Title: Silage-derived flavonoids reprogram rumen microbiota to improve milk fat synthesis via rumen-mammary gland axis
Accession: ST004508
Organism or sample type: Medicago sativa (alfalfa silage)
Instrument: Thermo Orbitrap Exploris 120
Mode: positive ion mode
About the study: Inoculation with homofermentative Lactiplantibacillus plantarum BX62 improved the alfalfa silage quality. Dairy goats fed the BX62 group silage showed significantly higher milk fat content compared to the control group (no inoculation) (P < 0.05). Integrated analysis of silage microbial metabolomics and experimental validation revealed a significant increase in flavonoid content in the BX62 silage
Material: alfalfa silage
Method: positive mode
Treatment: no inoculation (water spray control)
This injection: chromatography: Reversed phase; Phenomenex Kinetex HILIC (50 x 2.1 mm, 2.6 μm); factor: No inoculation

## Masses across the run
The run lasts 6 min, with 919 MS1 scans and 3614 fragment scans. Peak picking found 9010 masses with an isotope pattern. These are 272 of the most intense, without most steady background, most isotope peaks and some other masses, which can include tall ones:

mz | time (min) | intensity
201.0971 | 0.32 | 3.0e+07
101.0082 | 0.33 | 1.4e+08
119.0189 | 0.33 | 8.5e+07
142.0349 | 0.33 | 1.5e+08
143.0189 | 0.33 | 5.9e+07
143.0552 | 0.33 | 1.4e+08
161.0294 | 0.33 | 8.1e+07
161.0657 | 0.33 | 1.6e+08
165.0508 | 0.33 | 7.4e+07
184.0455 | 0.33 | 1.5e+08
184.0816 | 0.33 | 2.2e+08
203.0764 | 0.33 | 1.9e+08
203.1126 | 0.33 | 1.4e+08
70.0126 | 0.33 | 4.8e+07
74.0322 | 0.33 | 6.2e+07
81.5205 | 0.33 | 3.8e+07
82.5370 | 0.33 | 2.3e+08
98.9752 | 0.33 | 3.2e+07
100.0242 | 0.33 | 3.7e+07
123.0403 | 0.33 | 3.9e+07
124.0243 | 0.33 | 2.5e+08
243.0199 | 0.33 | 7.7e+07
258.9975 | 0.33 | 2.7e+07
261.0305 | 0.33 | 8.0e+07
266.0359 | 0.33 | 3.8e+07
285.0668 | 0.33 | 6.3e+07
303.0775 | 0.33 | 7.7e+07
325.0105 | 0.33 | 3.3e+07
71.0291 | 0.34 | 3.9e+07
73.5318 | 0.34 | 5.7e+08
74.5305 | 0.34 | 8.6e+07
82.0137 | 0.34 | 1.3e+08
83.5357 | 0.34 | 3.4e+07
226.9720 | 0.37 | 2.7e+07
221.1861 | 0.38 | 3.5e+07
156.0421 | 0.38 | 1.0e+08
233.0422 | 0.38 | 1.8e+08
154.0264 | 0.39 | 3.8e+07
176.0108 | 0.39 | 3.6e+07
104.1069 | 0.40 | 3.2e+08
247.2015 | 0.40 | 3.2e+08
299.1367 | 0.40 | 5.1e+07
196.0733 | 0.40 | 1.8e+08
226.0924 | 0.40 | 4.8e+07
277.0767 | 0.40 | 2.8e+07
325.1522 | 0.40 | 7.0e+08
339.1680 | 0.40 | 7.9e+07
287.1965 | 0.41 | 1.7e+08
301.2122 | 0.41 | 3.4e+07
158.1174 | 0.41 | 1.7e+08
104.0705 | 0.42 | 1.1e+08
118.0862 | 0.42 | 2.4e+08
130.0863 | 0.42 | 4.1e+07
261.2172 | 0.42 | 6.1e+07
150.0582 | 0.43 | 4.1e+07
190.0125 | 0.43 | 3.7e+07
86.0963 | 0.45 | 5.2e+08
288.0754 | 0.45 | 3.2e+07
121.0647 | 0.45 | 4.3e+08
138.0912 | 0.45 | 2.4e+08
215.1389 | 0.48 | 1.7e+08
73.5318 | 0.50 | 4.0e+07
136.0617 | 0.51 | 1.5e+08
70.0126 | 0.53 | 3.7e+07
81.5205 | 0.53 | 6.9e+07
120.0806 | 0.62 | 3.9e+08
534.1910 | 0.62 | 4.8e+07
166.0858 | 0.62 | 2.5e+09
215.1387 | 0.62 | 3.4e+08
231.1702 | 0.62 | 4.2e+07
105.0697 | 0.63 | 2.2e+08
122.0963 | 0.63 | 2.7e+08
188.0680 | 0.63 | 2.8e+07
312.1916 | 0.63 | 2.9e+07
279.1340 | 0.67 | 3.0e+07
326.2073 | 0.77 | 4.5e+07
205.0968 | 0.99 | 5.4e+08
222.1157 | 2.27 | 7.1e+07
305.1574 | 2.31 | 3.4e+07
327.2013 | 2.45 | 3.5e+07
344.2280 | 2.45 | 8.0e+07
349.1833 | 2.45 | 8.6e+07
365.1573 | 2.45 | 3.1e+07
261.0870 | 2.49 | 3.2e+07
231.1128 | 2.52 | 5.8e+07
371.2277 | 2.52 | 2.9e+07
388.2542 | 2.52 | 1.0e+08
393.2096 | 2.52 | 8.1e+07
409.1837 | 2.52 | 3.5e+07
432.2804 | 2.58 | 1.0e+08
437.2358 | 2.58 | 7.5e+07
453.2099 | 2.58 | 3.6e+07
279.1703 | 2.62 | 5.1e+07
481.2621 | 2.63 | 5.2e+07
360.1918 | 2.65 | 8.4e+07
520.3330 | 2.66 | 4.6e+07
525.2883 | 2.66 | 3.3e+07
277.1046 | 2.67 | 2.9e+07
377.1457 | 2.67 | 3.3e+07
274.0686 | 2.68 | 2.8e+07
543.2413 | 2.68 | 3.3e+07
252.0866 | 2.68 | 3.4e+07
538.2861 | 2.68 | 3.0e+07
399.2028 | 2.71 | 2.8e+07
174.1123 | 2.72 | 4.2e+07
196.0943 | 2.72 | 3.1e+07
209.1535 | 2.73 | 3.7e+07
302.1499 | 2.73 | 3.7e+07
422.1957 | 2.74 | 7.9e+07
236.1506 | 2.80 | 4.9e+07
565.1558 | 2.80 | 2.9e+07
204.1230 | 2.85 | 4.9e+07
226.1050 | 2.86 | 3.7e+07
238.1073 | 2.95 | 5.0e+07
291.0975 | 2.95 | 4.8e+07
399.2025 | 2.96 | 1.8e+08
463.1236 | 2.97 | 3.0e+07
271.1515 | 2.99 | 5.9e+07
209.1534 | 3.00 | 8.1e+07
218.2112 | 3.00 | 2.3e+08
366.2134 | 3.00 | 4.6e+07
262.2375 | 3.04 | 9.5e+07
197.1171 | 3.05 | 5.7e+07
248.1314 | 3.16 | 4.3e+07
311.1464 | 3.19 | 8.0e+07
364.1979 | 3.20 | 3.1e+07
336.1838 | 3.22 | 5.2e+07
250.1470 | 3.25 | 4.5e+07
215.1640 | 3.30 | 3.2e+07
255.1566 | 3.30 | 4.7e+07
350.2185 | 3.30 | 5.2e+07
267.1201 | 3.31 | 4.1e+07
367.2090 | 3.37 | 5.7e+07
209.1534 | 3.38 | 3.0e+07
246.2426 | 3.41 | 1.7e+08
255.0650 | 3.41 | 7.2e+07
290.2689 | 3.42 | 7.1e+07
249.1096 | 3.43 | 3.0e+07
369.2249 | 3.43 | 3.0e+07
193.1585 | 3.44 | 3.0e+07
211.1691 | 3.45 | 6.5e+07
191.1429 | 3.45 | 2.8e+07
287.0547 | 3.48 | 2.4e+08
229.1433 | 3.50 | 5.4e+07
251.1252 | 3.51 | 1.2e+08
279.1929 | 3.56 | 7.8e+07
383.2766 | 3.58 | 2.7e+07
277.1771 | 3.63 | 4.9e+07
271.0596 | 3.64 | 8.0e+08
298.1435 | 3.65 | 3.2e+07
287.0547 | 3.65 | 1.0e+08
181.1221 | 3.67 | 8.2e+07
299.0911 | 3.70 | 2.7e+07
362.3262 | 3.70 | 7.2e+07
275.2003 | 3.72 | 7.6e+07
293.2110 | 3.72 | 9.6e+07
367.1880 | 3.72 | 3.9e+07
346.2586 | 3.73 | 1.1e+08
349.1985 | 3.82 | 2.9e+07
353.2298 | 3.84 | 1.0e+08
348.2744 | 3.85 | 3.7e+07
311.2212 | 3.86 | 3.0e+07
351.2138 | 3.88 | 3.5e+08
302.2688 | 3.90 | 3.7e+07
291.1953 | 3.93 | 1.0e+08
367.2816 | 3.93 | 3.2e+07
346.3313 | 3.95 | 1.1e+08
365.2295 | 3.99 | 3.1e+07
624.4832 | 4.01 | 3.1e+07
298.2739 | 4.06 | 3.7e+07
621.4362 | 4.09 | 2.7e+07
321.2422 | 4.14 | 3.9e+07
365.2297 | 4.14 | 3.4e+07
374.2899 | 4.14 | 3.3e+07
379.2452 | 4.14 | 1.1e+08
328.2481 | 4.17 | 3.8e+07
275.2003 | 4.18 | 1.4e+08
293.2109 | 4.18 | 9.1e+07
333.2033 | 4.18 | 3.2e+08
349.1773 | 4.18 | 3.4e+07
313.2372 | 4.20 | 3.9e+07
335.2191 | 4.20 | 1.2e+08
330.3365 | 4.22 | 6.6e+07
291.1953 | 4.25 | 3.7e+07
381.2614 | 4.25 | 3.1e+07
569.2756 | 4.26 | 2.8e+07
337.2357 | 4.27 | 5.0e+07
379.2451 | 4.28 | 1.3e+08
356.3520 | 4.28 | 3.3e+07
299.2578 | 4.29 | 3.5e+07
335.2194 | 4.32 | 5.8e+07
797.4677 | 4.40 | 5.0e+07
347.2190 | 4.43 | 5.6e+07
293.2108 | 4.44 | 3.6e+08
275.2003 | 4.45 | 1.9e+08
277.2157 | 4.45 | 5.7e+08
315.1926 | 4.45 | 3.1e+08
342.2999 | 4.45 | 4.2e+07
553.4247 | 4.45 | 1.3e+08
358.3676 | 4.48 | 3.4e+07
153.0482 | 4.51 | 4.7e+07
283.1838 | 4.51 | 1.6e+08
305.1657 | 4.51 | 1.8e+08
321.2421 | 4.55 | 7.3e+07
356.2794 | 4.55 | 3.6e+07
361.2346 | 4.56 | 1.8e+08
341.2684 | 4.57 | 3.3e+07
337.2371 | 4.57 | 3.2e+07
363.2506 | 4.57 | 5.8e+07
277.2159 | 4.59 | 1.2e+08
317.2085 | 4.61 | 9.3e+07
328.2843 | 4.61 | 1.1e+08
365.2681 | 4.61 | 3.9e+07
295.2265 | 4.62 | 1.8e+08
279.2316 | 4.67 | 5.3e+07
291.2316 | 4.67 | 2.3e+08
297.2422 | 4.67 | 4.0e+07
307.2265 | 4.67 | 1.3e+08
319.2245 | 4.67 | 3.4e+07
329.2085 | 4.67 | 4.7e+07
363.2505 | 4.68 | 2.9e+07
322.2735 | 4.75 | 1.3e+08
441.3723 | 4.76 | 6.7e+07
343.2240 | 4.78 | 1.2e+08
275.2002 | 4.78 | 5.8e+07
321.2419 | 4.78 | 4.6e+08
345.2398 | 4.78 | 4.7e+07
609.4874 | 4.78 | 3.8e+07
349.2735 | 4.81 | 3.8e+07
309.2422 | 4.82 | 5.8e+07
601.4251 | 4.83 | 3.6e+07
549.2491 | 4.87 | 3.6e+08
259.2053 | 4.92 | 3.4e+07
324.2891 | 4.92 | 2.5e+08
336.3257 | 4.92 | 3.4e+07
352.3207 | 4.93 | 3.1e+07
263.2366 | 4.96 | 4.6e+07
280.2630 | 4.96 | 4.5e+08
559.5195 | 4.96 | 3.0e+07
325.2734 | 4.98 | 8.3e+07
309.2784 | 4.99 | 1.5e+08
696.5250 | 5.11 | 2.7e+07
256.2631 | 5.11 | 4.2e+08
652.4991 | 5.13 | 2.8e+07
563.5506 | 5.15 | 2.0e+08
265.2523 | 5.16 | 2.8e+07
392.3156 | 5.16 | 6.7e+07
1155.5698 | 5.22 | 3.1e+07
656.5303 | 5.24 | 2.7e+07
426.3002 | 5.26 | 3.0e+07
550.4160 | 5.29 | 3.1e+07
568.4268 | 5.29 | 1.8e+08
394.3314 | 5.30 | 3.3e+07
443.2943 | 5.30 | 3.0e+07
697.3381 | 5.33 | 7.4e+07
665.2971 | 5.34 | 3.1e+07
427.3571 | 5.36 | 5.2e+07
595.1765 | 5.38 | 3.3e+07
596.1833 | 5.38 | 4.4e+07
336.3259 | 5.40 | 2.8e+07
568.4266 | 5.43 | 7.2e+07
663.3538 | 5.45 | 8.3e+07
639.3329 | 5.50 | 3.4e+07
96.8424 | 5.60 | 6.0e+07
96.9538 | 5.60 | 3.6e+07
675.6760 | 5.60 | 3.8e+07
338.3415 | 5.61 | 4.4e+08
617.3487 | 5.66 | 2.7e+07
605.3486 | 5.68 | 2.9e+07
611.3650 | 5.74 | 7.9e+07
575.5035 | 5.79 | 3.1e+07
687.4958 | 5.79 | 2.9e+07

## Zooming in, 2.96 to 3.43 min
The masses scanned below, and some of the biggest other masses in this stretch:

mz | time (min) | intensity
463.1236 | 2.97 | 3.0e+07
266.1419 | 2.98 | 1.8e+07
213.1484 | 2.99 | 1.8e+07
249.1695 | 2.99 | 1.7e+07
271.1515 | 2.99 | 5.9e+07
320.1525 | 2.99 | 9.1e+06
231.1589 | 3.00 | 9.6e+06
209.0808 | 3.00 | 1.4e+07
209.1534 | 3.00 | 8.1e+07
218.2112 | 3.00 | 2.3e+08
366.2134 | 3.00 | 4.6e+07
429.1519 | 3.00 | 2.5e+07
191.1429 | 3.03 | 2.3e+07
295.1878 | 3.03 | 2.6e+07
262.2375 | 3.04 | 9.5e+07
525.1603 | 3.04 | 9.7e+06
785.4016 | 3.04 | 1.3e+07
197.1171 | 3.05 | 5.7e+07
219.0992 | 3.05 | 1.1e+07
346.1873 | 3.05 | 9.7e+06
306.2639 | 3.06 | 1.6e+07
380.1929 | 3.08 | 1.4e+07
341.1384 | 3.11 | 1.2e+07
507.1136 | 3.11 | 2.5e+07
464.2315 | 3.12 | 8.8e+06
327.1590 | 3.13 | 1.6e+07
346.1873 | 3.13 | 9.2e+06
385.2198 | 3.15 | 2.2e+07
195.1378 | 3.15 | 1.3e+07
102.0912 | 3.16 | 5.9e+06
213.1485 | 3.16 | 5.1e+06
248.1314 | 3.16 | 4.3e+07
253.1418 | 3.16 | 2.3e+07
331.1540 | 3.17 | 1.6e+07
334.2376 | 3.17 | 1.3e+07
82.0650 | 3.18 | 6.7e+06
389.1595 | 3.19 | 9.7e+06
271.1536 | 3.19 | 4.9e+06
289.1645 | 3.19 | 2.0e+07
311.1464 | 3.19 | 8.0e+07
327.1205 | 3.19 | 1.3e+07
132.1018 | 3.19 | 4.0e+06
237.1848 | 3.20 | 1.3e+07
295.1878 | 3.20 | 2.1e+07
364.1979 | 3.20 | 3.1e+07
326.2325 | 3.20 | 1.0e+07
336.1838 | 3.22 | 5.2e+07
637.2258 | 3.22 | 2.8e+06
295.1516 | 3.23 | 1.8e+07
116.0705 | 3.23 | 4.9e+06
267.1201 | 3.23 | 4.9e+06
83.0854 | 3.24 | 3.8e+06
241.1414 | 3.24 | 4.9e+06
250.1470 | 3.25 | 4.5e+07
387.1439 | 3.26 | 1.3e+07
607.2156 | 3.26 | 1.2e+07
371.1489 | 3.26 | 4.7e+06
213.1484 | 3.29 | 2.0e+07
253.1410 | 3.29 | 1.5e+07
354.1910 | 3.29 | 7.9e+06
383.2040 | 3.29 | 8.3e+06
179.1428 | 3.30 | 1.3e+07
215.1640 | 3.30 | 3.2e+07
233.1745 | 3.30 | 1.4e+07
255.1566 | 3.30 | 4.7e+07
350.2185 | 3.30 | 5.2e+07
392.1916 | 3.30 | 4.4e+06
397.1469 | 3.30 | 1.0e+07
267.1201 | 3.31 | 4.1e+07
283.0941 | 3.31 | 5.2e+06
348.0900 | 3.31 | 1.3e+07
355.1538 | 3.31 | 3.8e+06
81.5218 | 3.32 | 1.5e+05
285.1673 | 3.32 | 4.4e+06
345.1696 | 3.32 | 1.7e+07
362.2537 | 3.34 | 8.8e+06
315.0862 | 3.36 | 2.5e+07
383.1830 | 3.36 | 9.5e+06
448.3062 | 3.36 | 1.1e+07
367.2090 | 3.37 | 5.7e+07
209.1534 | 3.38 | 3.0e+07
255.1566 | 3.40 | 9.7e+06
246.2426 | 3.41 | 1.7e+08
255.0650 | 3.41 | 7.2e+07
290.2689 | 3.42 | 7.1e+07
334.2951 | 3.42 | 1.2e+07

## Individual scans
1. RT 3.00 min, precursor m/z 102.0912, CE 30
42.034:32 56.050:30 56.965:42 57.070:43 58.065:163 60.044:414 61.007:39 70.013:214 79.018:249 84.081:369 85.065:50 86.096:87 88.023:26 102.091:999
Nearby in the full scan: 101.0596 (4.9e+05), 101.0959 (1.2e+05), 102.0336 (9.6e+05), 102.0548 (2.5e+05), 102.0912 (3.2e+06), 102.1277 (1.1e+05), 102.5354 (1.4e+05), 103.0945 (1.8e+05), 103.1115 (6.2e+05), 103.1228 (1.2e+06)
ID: Composition C5H12NO+; not identified further. Possibly formed in the source. Estimated probability 0.98.
Peaks:
  42.034 C2H4N+ loss of C3H8O
  56.050 C3H6N+ loss of C2H6O
  57.070 C4H9+ loss of CH3NO
  58.065 C3H8N+ loss of C2H4O
  60.044 C2H6NO+ loss of C3H6
  84.081 C5H10N+ loss of H2O
  85.065 C5H9O+ loss of NH3
  102.091 C5H12NO+ (precursor)

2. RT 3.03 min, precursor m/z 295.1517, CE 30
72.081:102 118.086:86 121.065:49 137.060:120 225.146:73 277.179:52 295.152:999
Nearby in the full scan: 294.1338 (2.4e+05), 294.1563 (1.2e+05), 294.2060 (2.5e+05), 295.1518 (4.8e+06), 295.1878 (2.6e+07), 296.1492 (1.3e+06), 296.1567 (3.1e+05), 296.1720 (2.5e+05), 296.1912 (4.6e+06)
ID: Composition C14H24NaO5+; not identified further. This ion alone may not settle the call. Estimated probability 0.93.
Peaks:
  121.065 C8H9O+
  137.060 C8H9O2+
  225.146 C11H22NaO3+ loss of C3H2O2
  295.152 C14H24NaO5+ (precursor)

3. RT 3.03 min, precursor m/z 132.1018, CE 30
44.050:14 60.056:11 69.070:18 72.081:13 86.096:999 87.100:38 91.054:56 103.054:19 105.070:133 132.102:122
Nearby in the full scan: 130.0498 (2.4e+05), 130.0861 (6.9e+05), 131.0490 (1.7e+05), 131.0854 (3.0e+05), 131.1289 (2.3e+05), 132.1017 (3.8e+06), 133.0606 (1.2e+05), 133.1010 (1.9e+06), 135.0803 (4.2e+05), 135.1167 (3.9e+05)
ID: Likely formula C6H13NO2 ([M+H]+, ion C6H14NO2+). Estimated probability 1.00.
Peaks:
  86.096 C5H12N+ loss of CH2O2
  132.102 C6H14NO2+ (precursor)
Ranked candidates for C6H13NO2 [M+H]+:
  Leucine, CC(C)CC(N)C(=O)O 0.15
  Isoleucine, CCC(C)C(N)C(=O)O 0.04
  Norleucine, CCCCC(N)C(=O)O 0.04
  other 0.77

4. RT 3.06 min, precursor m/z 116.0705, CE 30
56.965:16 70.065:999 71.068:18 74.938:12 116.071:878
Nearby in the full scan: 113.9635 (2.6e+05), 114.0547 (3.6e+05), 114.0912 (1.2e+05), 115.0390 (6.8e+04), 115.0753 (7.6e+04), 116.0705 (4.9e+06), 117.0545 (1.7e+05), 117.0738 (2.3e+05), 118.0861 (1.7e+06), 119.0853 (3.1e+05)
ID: Composition C5H10NO2+; not identified further. Possibly formed in the source. Estimated probability 1.00.
Peaks:
  70.065 C4H8N+ loss of CH2O2
  116.071 C5H10NO2+ (precursor)

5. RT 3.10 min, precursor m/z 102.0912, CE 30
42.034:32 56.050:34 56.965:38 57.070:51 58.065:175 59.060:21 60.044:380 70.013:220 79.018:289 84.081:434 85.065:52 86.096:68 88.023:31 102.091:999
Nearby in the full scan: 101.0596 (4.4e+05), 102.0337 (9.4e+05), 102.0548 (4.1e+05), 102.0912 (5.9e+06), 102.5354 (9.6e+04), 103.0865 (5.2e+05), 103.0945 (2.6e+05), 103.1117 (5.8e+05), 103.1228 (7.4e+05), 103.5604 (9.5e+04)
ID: Composition C5H12NO+; not identified further. Possibly formed in the source. Estimated probability 0.98.
Peaks:
  42.034 C2H4N+ loss of C3H8O
  56.050 C3H6N+ loss of C2H6O
  57.070 C4H9+ loss of CH3NO
  58.065 C3H8N+ loss of C2H4O
  60.044 C2H6NO+ loss of C3H6
  84.081 C5H10N+ loss of H2O
  85.065 C5H9O+ loss of NH3
  102.091 C5H12NO+ (precursor)

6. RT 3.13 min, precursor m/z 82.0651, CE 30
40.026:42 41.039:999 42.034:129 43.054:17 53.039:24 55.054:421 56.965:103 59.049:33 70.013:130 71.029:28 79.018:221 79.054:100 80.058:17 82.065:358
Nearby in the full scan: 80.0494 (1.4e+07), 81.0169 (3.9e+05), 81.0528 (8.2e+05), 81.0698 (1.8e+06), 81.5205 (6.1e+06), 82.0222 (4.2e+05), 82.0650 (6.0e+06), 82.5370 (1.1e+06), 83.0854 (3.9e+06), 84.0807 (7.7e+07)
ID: Composition C5H8N+; not identified further. Estimated probability 0.99.
Peaks:
  41.039 C3H5+ loss of C2H3N
  42.034 C2H4N+ loss of C3H4
  55.054 C4H7+ loss of HCN
  82.065 C5H8N+ (precursor)

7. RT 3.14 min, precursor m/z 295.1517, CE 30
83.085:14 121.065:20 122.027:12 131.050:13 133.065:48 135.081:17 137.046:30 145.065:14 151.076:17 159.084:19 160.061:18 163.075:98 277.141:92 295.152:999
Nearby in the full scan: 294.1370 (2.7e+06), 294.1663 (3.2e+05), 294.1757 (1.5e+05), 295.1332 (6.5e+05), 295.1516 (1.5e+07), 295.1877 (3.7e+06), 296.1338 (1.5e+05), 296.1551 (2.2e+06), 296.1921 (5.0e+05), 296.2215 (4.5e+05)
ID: Tentative composition C14H24NaO5+. This ion alone may not settle the call. Estimated probability 0.75.
Peaks:
  83.085 C6H11+
  121.065 C8H9O+
  131.050 C9H7O+
  133.065 C9H9O+
  135.081 C9H11O+
  145.065 C10H9O+
  151.076 C9H11O2+
  277.141 C14H22NaO4+ loss of H2O
  295.152 C14H24NaO5+ (precursor)

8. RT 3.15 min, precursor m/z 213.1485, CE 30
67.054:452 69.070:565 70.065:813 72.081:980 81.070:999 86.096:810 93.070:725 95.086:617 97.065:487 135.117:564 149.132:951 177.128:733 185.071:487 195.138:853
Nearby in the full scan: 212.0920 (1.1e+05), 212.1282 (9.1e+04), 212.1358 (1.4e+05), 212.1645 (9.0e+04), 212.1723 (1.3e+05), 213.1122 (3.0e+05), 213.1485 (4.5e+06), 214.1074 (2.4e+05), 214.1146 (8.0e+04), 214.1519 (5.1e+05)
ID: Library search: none. No confident formula. Mass differences fit H2O to 195.138, 2 H2O to 177.128, CH2O2 + H2O to 149.132. Low-mass fragments fit 149.132 C11H17+, 135.117 C10H15+, 97.065 C6H9O+, 95.086 C7H11+, 93.070 C7H9+, 81.070 C6H9+, 69.070 C5H9+, 67.054 C5H7+.

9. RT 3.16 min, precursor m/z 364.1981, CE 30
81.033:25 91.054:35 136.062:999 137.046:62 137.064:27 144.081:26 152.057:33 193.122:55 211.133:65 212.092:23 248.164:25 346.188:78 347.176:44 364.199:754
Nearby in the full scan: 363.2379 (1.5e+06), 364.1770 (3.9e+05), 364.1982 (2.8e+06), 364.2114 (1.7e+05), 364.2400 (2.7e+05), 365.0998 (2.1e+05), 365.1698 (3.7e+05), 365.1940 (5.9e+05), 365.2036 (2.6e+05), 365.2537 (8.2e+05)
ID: Tentative composition C17H26N5O4+. Estimated probability 0.66.
Peaks:
  136.062 C5H6N5+
  137.046 C5H5N4O+
  193.122 C12H17O2+
  211.133 C12H19O3+
  346.188 C17H24N5O3+ loss of H2O
  364.199 C17H26N5O4+ (precursor)

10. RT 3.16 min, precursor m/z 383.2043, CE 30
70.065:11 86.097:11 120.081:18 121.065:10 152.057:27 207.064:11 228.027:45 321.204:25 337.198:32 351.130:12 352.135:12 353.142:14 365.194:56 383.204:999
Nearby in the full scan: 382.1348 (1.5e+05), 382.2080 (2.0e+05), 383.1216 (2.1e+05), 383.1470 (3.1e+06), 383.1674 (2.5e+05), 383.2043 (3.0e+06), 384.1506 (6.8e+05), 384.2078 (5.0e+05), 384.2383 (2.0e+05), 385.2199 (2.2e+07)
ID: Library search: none. No confident formula. Mass differences fit H2O to 365.194, CH2O2 to 337.198. Low-mass fragments fit 121.065 C8H9O+, 120.081 C8H10N+, 86.097 C5H12N+, 70.065 C4H8N+. Often a marker: 120.081 (phenylalanine immonium), 86.097 (leucine or isoleucine immonium), 70.065 (proline immonium); isomers are possible. The spectrum may be mixed.

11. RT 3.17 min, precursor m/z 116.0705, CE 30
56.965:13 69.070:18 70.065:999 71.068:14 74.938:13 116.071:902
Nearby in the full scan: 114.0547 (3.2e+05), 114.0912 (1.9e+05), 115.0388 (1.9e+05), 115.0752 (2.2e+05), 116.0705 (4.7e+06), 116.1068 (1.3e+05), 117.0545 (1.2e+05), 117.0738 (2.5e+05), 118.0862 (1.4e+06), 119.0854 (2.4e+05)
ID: [M+H]+ of C5H9NO2; best candidate, uncertain: Proline, O=C(O)C1CCCN1. Estimated probability 0.54.
Peaks:
  70.065 C4H8N+ loss of CH2O2
  116.071 C5H10NO2+ (precursor)
Ranked candidates for C5H9NO2 [M+H]+:
  Proline, O=C(O)C1CCCN1 0.54
  other 0.46

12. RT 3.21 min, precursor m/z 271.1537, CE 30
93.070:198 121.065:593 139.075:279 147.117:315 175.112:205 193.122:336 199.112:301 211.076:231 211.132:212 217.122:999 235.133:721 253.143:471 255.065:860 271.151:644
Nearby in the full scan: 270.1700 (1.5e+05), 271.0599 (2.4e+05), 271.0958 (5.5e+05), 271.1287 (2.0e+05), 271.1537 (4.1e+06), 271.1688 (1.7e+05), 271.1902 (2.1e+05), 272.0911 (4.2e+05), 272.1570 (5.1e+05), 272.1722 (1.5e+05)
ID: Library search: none. No confident formula. Mass differences fit H2O to 253.143, 2 H2O to 235.133, 3 H2O to 217.122, C2H4O2 to 211.132. Low-mass fragments fit 147.117 C11H15+, 139.075 C8H11O2+, 121.065 C8H9O+, 93.070 C7H9+.

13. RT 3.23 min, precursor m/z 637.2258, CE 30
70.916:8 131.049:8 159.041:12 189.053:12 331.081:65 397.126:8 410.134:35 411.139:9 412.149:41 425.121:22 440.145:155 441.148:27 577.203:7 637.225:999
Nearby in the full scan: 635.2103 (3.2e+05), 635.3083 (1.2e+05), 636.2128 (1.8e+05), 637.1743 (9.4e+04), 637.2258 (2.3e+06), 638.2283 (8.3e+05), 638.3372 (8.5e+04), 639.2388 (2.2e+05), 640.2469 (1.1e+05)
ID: Tentative composition C32H38NaO12+. Estimated probability 0.55.
Peaks:
  131.049 C9H7O+
  159.041 C8H8NaO2+
  189.053 C9H10NaO3+
  331.081 C17H15O7+
  397.126 C20H22NaO7+
  410.134 C21H23NaO7+•
  412.149 C21H25NaO7+•
  425.121 C21H22NaO8+
  440.145 C22H25NaO8+•
  577.203 C30H34NaO10+ loss of C2H4O2
  637.225 C32H38NaO12+ (precursor)
Ranked candidates for C32H38O12 [M+Na]+:
  buddlenol C, COc1cc(C(O)C(CO)Oc2c(OC)cc(C3OCC4C(c5cc(OC)c(O)c(OC)c5)OCC34)cc2OC)ccc1O 0.08
  COc1cc(C(O)C(CO)Oc2c(OC)cc(C3OC(c4cc(OC)c(O)c(OC)c4)C4COCC34)cc2OC)ccc1O 0.06
  COc1ccc(C(O)C(CO)Oc2c(OC)cc(C3OCC4C(c5cc(OC)c(O)c(OC)c5)OCC34)cc2OC)cc1O 0.06
  COc1cc(C2OCC3C(c4cc(OC)c(OC(CO)C(O)c5cccc(O)c5OC)c(OC)c4)OCC23)cc(OC)c1O 0.03
  COc1cc(C(O)C(OC)Oc2c(OC)cc(C3OCC4C(c5cc(OC)c(O)c(OC)c5)OCC34)cc2OC)ccc1O 0.03
  other 0.74

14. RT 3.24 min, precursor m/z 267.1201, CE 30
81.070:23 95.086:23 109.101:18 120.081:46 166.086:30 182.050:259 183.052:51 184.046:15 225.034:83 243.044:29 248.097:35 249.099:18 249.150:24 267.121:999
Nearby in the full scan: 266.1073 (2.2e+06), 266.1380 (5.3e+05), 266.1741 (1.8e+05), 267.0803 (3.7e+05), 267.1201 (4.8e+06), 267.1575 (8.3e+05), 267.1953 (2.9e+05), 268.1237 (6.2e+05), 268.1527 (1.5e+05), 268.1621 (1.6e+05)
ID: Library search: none. No confident formula. Low-mass fragments fit 120.081 C8H10N+, 109.101 C8H13+, 95.086 C7H11+, 81.070 C6H9+. Often a marker: 120.081 (phenylalanine immonium); isomers are possible.

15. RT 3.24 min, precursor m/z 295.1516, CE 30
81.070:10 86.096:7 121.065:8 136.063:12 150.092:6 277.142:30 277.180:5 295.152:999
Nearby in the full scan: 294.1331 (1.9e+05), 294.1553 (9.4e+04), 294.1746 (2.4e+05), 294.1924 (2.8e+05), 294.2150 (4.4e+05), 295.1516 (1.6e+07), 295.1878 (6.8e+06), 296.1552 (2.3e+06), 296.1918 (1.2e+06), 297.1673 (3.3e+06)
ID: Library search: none. No confident formula. Mass differences fit H2O to 277.142. Low-mass fragments fit 86.096 C5H12N+, 81.070 C6H9+. Often a marker: 86.096 (leucine or isoleucine immonium); isomers are possible.

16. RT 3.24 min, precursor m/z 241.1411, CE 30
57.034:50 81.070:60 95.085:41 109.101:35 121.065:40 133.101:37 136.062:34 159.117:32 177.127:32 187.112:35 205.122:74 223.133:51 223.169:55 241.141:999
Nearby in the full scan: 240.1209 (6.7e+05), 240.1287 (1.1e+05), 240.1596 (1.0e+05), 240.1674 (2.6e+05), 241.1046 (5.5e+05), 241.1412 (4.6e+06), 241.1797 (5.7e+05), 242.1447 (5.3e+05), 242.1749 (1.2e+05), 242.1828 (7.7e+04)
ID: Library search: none. No confident formula. Low-mass fragments fit 136.062 C5H6N5+, 57.034 C3H5O+. Often a marker: 136.062 (protonated adenine); isomers are possible.

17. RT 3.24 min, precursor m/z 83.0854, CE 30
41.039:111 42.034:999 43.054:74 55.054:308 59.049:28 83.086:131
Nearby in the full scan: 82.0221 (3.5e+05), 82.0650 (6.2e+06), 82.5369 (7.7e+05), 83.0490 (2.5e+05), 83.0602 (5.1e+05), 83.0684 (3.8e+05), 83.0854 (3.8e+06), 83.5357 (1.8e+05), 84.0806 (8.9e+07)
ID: Composition C6H11+; not identified further. Some main peaks are unassigned, so the spectrum may be mixed.

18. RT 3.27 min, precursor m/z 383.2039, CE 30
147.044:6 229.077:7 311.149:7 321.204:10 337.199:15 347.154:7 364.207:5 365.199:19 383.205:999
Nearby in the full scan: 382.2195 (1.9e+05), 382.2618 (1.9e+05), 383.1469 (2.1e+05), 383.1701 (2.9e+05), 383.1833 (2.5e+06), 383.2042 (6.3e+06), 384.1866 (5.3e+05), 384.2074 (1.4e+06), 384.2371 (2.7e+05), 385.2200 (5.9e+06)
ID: Tentative composition C18H32NaO7+.

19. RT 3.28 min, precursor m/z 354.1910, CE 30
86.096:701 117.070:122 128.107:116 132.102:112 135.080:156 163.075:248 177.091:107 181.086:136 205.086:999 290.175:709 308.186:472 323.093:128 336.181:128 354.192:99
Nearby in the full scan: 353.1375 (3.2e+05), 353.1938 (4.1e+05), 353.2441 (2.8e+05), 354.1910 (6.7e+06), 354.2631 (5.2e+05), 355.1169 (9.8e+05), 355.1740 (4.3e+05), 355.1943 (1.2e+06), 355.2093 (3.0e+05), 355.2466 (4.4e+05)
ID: Likely formula C18H27NO6 ([M+H]+, ion C18H28NO6+). Estimated probability 0.94. Class: Carboxylic acids and derivatives.
Peaks:
  86.096 C5H12N+
  117.070 C9H9+
  128.107 C7H14NO+
  132.102 C6H14NO2+
  135.080 C9H11O+
  163.075 C10H11O2+
  177.091 C11H13O2+
  181.086 C10H13O3+
  205.086 C12H13O3+
  290.175 C17H24NO3+ loss of CH2O2 + H2O
  308.186 C17H26NO4+ loss of CH2O2
  336.181 C18H26NO5+ loss of H2O
  354.192 C18H28NO6+ (precursor)
Ranked candidates for C18H27NO6 [M+H]+:
  CCC(C)C(NC(=O)CC1CCC(=O)C1CC=CCC(=O)O)C(=O)O 0.47
  other 0.53

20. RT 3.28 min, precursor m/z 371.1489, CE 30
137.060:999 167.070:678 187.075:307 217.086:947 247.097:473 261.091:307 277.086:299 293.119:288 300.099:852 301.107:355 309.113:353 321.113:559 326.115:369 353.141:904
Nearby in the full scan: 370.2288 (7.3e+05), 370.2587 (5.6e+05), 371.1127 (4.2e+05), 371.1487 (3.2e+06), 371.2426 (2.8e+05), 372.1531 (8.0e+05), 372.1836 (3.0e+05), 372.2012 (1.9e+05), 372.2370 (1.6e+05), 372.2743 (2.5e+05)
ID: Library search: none. No confident formula. Low-mass fragments fit 137.060 C8H9O2+.

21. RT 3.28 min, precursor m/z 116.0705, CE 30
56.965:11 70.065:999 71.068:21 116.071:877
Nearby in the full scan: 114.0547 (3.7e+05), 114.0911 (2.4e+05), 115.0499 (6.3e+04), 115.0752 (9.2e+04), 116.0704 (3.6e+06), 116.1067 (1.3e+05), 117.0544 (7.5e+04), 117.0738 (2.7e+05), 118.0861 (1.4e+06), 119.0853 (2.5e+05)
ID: [M+H]+ of C5H9NO2; best candidate, uncertain: Proline, O=C(O)C1CCCN1. Estimated probability 0.54.
Peaks:
  70.065 C4H8N+ loss of CH2O2
  116.071 C5H10NO2+ (precursor)
Ranked candidates for C5H9NO2 [M+H]+:
  Proline, O=C(O)C1CCCN1 0.54
  other 0.46

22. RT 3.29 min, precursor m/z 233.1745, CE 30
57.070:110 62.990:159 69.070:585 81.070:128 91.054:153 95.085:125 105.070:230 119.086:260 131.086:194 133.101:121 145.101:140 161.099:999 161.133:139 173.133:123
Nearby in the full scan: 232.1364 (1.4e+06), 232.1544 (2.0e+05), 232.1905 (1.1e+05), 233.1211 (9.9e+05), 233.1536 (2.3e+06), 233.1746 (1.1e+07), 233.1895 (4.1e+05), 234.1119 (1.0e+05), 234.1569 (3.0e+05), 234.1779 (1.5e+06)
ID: Composition C12H25O4+; not identified further. This ion alone may not settle the call. Estimated probability 0.98.
Peaks:
  57.070 C4H9+
  69.070 C5H9+
  81.070 C6H9+
  91.054 C7H7+
  95.085 C7H11+
  105.070 C8H9+
  119.086 C9H11+
  131.086 C10H11+
  133.101 C10H13+
  145.101 C11H13+
  161.133 C12H17+

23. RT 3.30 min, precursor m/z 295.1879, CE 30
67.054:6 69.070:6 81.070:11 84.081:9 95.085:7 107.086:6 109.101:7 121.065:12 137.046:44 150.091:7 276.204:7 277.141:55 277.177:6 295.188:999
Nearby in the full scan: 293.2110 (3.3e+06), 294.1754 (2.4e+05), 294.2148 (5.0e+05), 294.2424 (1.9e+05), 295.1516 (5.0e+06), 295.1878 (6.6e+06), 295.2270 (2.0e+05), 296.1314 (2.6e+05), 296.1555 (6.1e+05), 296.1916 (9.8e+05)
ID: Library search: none. No confident formula. Mass differences fit H2O to 277.177. Low-mass fragments fit 137.046 C5H5N4O+, 109.101 C8H13+, 95.085 C7H11+, 84.081 C5H10N+, 81.070 C6H9+, 69.070 C5H9+, 67.054 C5H7+. Often a marker: 84.081 (lysine or pipecolate immonium); isomers are possible.

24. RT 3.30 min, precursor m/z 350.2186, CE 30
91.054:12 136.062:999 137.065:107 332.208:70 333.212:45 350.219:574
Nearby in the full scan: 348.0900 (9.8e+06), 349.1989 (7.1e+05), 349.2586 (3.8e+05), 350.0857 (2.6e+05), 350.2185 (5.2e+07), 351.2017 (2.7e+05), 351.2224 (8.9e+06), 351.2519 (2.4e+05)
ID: Tentative composition C17H28N5O3+. Estimated probability 0.65.
Peaks:
  136.062 C5H6N5+
  332.208 C17H26N5O2+ loss of H2O
  350.219 C17H28N5O3+ (precursor)

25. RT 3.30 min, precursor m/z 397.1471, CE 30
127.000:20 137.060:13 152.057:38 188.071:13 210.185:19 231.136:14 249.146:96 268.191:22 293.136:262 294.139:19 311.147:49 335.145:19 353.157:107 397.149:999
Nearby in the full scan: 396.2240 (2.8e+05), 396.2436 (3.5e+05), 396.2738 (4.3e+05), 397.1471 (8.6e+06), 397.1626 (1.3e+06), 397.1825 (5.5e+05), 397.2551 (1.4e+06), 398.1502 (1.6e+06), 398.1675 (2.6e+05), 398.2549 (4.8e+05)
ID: Likely formula C17H26O9 ([M+Na]+, ion C17H26NaO9+). Estimated probability 0.96.
Peaks:
  127.000 C3H4NaO4+
  137.060 C8H9O2+
  231.136 C13H20NaO2+
  249.146 C13H22NaO3+
  293.136 C14H22NaO5+
  311.147 C14H24NaO6+ loss of C3H2O3
  353.157 C16H26NaO7+ loss of CO2
  397.149 C17H26NaO9+ (precursor)
Ranked candidates for C17H26O9 [M+Na]+:
  CC(CC=CCC(C)C(CC(=O)O)OC(=O)CC(=O)O)C(O)CC(=O)O 0.50
  other 0.50

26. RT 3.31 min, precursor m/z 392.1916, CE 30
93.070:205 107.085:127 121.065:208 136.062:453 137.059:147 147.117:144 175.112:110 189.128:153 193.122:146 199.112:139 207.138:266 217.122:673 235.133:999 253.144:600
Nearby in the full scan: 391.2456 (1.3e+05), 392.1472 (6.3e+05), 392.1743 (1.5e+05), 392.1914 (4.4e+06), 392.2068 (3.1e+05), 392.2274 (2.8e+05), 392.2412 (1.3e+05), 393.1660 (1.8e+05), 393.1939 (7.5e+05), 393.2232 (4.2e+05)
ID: Comes out with scan 25, and the two masses fit one molecule, C17H26O9, as [M+Na]+ there and [M+NH4]+ here. That would make the ion C17H30NO9+.
Peaks:
  93.070 C7H9+
  107.085 C8H11+
  121.065 C8H9O+
  137.059 C8H9O2+
  147.117 C11H15+
  175.112 C12H15O+
  189.128 C13H17O+
  193.122 C12H17O2+
  199.112 C14H15O+
  207.138 C13H19O2+
  217.122 C14H17O2+
  235.133 C14H19O3+
  253.144 C14H21O4+

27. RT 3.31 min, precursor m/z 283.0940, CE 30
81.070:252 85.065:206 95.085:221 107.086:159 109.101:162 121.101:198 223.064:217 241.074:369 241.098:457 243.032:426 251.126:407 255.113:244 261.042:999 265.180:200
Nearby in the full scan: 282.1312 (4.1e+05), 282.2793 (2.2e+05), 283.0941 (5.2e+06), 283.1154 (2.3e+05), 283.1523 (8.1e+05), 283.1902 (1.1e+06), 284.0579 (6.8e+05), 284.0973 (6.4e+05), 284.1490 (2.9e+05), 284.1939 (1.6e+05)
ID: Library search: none. No confident formula. Low-mass fragments fit 121.101 C9H13+, 109.101 C8H13+, 107.086 C8H11+, 95.085 C7H11+, 85.065 C5H9O+, 81.070 C6H9+.

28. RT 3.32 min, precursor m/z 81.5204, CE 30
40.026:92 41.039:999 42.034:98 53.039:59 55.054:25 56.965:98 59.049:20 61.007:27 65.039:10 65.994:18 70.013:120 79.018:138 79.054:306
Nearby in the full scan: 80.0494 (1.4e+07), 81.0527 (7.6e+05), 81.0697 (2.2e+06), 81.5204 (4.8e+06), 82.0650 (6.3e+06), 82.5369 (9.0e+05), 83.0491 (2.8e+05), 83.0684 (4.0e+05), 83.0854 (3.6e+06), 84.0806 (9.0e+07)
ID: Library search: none. No confident formula. The spectrum may be mixed.

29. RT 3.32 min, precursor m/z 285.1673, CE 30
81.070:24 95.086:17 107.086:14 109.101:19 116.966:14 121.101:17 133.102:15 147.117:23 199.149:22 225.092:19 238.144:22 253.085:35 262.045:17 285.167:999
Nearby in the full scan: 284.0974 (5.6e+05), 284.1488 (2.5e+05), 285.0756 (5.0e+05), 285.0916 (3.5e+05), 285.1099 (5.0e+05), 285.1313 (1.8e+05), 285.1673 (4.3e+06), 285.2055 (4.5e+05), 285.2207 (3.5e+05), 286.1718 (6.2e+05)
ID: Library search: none. No confident formula. Low-mass fragments fit 147.117 C11H15+, 133.102 C10H13+, 121.101 C9H13+, 109.101 C8H13+, 107.086 C8H11+, 95.086 C7H11+, 81.070 C6H9+.

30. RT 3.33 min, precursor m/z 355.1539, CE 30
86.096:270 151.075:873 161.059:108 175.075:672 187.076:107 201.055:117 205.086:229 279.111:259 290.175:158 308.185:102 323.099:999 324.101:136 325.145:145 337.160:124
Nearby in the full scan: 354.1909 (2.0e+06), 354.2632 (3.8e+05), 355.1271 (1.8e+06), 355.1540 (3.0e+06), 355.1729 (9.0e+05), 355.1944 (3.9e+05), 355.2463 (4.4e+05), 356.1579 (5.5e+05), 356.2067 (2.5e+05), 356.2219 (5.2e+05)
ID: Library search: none. No confident formula. Low-mass fragments fit 151.075 C9H11O2+, 86.096 C5H12N+. Often a marker: 86.096 (leucine or isoleucine immonium); isomers are possible. The spectrum may be mixed.

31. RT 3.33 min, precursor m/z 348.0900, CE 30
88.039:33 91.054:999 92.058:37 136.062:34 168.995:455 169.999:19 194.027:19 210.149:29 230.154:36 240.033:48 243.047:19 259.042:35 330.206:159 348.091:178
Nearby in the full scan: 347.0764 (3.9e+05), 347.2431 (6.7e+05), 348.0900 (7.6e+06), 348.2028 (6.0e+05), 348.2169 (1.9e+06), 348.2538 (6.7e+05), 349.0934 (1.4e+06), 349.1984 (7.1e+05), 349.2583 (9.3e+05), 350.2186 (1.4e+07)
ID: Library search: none. Candidate ion formulas, none certain: C17H18NO5S+, score 0.76. The first would be C17H17NO5S as [M+H]+. If C17H18NO5S+: assigned product ions: 240.033 C10H10NO4S+, 168.995 C7H5O3S+, 91.054 C7H7+.

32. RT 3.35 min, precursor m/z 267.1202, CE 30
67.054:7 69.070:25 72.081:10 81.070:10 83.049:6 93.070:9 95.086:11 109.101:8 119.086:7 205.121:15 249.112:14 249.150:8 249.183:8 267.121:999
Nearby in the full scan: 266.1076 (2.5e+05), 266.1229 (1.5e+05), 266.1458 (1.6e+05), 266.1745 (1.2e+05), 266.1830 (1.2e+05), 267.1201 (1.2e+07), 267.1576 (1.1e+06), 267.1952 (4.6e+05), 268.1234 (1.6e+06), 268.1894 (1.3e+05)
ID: Likely formula C12H20O5 ([M+Na]+, ion C12H20NaO5+). This scan alone may not settle the call. Estimated probability 0.82.
Peaks:
  67.054 C5H7+
  69.070 C5H9+
  81.070 C6H9+
  83.049 C5H7O+
  93.070 C7H9+
  95.086 C7H11+
  109.101 C8H13+
  119.086 C9H11+
  205.121 C11H18NaO2+ loss of CH2O3
  267.121 C12H20NaO5+ (precursor)

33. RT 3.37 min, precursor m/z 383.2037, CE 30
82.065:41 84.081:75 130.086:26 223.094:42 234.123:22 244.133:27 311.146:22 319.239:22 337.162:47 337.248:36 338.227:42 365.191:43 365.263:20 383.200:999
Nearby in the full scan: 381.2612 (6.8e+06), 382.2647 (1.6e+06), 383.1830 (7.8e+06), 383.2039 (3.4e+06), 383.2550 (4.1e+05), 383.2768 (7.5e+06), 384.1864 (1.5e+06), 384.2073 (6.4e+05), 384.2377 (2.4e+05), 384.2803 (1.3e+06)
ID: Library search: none. No confident formula. Mass differences fit C2H6O to 337.162. Low-mass fragments fit 130.086 C6H12NO2+, 84.081 C5H10N+, 82.065 C5H8N+. Often a marker: 84.081 (lysine or pipecolate immonium); isomers are possible. The spectrum may be mixed.

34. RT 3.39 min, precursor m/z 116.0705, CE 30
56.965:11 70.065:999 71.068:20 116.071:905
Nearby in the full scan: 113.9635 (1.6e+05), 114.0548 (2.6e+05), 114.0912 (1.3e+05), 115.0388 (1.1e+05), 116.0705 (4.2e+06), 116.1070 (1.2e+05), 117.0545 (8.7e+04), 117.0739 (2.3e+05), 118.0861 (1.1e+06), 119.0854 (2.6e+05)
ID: [M+H]+ of C5H9NO2; best candidate, uncertain: Proline, O=C(O)C1CCCN1. Estimated probability 0.54.
Peaks:
  70.065 C4H8N+ loss of CH2O2
  116.071 C5H10NO2+ (precursor)
Ranked candidates for C5H9NO2 [M+H]+:
  Proline, O=C(O)C1CCCN1 0.54
  other 0.46

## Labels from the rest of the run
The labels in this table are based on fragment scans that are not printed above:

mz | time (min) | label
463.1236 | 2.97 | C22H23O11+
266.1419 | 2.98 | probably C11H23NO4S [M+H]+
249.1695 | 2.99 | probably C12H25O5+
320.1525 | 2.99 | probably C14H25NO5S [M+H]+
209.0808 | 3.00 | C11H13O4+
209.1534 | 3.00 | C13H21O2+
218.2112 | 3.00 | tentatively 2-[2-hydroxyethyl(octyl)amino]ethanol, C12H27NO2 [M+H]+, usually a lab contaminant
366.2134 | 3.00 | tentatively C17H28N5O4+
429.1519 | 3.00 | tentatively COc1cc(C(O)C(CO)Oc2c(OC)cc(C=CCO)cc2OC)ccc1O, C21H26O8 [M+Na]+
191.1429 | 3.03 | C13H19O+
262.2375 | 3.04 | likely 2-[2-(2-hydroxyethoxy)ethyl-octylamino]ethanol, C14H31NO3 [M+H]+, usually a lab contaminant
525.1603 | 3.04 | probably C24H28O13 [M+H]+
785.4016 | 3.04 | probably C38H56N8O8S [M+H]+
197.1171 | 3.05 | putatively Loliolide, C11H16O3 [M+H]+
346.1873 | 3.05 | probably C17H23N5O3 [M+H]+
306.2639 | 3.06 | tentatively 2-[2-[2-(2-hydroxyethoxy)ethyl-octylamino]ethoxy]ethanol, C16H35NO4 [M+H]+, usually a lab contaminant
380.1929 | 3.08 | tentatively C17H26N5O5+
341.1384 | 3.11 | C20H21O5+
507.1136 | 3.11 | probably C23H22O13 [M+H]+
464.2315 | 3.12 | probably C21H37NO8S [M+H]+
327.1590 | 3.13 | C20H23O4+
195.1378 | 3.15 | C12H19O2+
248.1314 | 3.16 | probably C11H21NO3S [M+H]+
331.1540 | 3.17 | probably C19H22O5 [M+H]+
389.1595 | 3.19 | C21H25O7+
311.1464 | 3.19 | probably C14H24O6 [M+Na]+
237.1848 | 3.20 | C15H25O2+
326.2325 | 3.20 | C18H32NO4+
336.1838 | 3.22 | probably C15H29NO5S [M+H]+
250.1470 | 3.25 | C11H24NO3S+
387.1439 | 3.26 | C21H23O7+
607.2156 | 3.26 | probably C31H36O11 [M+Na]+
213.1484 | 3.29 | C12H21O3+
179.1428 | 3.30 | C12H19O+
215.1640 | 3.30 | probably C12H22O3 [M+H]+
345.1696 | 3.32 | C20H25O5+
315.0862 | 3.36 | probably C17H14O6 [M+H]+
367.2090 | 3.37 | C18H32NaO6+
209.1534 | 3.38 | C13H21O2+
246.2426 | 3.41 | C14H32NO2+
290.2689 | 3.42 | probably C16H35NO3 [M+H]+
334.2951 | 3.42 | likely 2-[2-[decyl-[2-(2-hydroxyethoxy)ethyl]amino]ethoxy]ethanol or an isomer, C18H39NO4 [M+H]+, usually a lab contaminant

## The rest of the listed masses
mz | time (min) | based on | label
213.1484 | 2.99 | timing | probably [M+H-2H2O]+ of the molecule that gives 249.1695 (C12H24O5)
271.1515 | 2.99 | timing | probably [M+Na]+ of the molecule that gives 249.1695 (C12H24O5)
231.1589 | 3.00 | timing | probably [M+H-H2O]+ of the molecule that gives 249.1695 (C12H24O5)
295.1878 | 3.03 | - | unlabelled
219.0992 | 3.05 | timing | probably [M+Na]+ of the molecule that gives 197.1171 (putatively Loliolide)
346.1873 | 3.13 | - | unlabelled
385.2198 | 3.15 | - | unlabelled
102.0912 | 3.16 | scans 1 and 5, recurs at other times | C5H12NO+ (perhaps background, or a peak's tail)
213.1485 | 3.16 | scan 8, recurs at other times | unlabelled (perhaps background, or a peak's tail)
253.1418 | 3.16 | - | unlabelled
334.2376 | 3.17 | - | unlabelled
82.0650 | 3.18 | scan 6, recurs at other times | C5H8N+ (perhaps background, or a peak's tail)
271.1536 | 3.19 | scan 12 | unlabelled
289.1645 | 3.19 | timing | probably [M+H]+ of the molecule that gives 311.1464 (C14H24O6)
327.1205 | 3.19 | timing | probably [M+K]+ of the molecule that gives 311.1464 (C14H24O6)
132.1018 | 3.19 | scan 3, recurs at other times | probably C6H13NO2 [M+H]+ (perhaps background, or a peak's tail)
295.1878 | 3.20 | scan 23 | unlabelled
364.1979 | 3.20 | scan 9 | tentatively C17H26N5O4+
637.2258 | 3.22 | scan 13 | tentatively C32H38NaO12+
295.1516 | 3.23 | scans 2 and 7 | probably C14H24NaO5+
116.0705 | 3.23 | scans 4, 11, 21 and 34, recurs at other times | tentatively Proline, C5H9NO2 [M+H]+ (perhaps background, or a peak's tail)
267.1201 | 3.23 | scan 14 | unlabelled
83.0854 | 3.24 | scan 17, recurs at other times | probably C6H11+ (the spectrum may be mixed) (perhaps background, or a peak's tail)
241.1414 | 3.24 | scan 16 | unlabelled
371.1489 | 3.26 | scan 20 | unlabelled
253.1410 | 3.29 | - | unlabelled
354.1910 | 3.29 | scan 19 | probably C18H27NO6 [M+H]+
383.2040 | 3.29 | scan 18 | tentatively C18H32NaO7+
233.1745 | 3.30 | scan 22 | probably C12H25O4+
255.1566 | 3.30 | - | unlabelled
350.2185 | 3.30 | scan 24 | tentatively C17H28N5O3+
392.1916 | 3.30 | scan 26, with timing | probably [M+NH4]+ of the molecule that gives 397.1469 (C17H26O9)
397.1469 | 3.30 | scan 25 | probably C17H26O9 [M+Na]+
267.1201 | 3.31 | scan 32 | probably C12H20O5 [M+Na]+
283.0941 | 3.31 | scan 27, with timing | probably [M+K]+ of the molecule that gives 267.1201 (C12H20O5)
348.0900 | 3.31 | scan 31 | unlabelled
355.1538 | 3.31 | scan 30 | unlabelled
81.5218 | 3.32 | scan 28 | unlabelled
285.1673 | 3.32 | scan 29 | unlabelled
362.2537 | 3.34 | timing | probably [M+NH4]+ of the molecule that gives 367.2090 (C18H32O6)
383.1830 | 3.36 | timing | probably [M+K]+ of the molecule that gives 367.2090 (C18H32O6)
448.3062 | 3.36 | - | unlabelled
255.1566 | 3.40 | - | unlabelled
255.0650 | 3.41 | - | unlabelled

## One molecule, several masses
- At 2.99 min, 4 masses probably come from one molecule, C12H24O5: 249.1695 [M+H]+, 271.1515 [M+Na]+, 231.1589 [M+H-H2O]+ and 213.1484 [M+H-2H2O]+.
- At 3.05 min, 2 masses probably come from one molecule, putatively Loliolide (C11H16O3): 197.1171 [M+H]+ and 219.0992 [M+Na]+.
- At 3.19 min, 3 masses probably come from one molecule, C14H24O6: 311.1464 [M+Na]+, 289.1645 [M+H]+ and 327.1205 [M+K]+.
- At 3.30 min, 2 masses probably come from one molecule, C17H26O9: 397.1469 [M+Na]+ and 392.1916 [M+NH4]+.
- At 3.31 min, 2 masses probably come from one molecule, C12H20O5: 267.1201 [M+Na]+ and 283.0941 [M+K]+.
- At 3.37 min, 3 masses probably come from one molecule, C18H32O6: 367.2090 [M+Na]+, 362.2537 [M+NH4]+ and 383.1830 [M+K]+.